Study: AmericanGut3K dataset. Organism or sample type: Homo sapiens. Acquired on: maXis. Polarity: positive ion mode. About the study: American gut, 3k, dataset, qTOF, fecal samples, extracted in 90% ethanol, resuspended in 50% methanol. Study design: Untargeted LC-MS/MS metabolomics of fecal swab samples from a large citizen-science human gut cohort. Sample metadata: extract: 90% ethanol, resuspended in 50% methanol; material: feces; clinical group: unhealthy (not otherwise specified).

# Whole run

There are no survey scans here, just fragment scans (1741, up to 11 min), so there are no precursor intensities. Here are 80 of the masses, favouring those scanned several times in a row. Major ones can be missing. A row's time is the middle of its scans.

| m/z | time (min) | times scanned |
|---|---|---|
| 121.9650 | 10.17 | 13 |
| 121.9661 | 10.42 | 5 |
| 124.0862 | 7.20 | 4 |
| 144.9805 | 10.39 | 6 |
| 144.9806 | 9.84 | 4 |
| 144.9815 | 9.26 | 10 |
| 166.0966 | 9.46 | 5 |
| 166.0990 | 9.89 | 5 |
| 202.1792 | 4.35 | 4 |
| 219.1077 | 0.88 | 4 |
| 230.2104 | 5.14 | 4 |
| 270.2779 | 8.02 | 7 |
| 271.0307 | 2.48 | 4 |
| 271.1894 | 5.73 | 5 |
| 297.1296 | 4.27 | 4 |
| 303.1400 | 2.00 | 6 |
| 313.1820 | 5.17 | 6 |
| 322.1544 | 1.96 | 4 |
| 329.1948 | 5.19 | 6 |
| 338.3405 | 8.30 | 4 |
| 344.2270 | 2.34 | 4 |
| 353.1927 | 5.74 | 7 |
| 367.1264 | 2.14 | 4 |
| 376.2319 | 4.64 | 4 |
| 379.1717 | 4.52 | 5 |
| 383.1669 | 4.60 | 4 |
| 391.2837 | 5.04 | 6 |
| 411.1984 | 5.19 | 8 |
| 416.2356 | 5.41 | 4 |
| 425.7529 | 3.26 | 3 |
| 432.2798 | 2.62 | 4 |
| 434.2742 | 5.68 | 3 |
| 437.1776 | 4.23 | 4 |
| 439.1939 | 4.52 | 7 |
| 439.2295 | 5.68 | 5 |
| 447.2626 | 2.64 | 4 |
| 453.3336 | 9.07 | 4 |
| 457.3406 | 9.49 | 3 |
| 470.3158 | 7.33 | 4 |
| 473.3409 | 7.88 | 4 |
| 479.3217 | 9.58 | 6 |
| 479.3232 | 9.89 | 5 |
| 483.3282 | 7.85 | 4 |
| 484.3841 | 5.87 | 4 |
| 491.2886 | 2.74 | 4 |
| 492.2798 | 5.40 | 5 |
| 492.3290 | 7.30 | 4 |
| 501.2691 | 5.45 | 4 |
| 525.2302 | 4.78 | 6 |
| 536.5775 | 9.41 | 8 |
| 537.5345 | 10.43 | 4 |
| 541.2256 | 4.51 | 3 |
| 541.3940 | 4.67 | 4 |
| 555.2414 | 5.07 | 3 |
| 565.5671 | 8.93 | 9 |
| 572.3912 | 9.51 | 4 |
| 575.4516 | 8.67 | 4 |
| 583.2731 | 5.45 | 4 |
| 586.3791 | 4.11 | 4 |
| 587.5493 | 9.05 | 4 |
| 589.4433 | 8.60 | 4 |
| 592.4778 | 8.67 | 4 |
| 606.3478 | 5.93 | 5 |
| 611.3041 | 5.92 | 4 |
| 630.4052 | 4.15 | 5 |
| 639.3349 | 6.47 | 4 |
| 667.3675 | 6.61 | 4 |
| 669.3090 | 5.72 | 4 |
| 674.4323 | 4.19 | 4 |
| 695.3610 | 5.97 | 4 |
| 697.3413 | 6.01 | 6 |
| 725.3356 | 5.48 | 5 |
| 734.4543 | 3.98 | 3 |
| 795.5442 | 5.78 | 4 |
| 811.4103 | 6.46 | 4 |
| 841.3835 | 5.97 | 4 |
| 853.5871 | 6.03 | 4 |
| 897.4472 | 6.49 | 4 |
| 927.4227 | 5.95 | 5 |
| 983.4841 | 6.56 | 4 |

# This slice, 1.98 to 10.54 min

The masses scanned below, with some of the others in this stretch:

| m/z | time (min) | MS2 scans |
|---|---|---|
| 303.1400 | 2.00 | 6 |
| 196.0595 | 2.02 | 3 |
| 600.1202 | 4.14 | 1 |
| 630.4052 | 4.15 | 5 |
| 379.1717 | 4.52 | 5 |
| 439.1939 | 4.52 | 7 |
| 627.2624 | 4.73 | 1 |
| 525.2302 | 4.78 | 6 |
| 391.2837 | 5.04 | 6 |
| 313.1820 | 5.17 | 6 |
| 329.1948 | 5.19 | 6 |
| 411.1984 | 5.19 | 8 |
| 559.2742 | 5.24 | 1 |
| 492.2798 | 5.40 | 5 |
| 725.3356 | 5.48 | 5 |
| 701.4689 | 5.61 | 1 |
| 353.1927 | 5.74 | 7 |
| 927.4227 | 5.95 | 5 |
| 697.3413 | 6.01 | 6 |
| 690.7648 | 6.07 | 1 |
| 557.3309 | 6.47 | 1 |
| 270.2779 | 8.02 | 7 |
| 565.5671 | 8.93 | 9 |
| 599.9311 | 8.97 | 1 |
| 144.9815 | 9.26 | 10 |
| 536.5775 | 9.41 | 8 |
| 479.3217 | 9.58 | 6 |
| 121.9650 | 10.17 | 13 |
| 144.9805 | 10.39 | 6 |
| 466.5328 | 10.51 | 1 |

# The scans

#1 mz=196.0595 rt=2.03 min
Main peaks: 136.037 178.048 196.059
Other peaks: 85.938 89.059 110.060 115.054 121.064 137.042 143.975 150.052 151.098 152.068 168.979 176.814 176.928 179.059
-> The ion is C9H10NO4+. A better scan would help confirm this.

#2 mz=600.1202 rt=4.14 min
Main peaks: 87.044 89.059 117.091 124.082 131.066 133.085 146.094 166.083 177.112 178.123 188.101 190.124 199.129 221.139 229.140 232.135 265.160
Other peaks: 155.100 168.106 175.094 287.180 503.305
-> Small ions: 117.091 C6H13O2+, 89.059 C4H9O2+, 87.044 C4H7O2+. Often a marker: 89.059 (polyethylene glycol unit); isomers are possible. No confident formula. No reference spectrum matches.

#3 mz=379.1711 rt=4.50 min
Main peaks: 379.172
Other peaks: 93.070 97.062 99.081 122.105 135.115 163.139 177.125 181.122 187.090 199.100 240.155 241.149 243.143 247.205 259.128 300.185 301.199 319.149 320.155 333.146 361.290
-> The ion is C18H28NaO7+. A better scan would help confirm this.

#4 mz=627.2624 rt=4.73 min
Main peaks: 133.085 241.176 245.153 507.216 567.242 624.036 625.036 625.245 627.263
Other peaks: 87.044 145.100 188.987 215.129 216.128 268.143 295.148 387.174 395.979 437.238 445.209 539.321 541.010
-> Mass differences fit C2H4O2 to 567.242. Small ions: 145.100 C11H13+, 87.044 C4H7O2+. No confident formula. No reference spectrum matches.

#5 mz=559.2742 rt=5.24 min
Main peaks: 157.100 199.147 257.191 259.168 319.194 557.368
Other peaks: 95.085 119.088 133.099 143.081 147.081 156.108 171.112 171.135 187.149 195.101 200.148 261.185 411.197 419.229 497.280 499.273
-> Small ions: 95.085 C7H11+. No confident formula. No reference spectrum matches.

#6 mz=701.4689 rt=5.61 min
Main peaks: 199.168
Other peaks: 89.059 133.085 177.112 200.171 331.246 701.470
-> Likely CCCCCCCCCC(=O)OCCOCCOCCOCCOCCOCCOCCOCCOCCOCCOCCOCCO (C34H68O14, [M+H]+). Class: Fatty Acyls.
Candidates for C34H68O14 [M+H]+, with the chance of each:
- CCCCCCCCCC(=O)OCCOCCOCCOCCOCCOCCOCCOCCOCCOCCOCCOCCO, p=0.75
- none of these, p=0.25
Peaks:
- m/z 89.059 C4H9O2+
- m/z 133.085 C6H13O3+
- m/z 199.168 C12H23O2+
- m/z 701.470 C34H69O14+ precursor

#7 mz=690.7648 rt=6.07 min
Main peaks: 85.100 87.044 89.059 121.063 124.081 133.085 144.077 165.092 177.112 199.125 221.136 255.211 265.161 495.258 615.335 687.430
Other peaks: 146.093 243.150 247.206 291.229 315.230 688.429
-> Small ions: 89.059 C4H9O2+, 87.044 C4H7O2+, 85.100 C6H13+. Often a marker: 89.059 (polyethylene glycol unit); isomers are possible. No confident formula. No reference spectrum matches.

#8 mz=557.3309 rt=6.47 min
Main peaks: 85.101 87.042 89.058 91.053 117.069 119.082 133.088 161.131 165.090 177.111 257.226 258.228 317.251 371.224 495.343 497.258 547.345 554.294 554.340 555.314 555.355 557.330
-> Small ions: 117.069 C9H9+, 85.101 C6H13+. No confident formula. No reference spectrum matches.

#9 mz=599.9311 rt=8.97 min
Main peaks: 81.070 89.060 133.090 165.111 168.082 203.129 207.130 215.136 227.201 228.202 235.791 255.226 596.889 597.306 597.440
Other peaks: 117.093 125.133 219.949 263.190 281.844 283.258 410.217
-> Small ions: 125.133 C9H17+, 89.060 C4H9O2+, 81.070 C6H9+. Often a marker: 89.060 (polyethylene glycol unit); isomers are possible. No confident formula. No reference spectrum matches.

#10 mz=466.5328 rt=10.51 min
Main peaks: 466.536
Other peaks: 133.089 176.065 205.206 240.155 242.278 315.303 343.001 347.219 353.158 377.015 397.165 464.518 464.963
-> Ion formula probably C32H68N+. A better scan would help confirm this.

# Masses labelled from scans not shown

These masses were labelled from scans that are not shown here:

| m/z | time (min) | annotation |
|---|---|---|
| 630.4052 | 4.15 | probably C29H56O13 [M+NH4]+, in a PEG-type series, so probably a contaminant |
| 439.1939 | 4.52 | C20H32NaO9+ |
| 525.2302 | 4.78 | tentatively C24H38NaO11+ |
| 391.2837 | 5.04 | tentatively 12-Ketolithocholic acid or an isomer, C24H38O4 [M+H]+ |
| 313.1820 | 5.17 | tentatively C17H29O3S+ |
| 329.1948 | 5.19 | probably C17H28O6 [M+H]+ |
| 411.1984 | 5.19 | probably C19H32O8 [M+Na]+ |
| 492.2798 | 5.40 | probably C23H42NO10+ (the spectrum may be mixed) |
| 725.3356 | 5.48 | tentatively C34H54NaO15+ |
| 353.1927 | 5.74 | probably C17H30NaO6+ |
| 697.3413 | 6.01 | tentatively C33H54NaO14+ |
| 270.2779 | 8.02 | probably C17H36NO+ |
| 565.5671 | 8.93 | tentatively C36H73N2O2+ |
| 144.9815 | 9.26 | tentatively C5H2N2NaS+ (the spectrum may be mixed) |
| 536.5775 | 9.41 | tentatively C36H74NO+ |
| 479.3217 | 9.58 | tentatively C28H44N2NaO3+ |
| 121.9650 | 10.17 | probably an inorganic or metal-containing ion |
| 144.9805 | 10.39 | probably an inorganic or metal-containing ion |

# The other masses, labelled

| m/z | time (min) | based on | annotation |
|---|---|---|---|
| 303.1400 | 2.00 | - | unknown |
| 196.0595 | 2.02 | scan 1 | probably C9H10NO4+ |
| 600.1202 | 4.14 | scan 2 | unknown |
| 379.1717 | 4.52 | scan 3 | probably C18H28NaO7+ |
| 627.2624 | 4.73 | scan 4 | unknown |
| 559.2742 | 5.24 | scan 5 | unknown |
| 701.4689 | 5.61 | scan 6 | likely CCCCCCCCCC(=O)OCCOCCOCCOCCOCCOCCOCCOCCOCCOCCOCCOCCO, C34H68O14 [M+H]+, usually a lab contaminant |
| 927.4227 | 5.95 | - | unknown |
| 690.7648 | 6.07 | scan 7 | unknown |
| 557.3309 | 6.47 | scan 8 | unknown |
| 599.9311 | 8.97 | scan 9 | unknown |
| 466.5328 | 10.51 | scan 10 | tentatively C32H68N+ |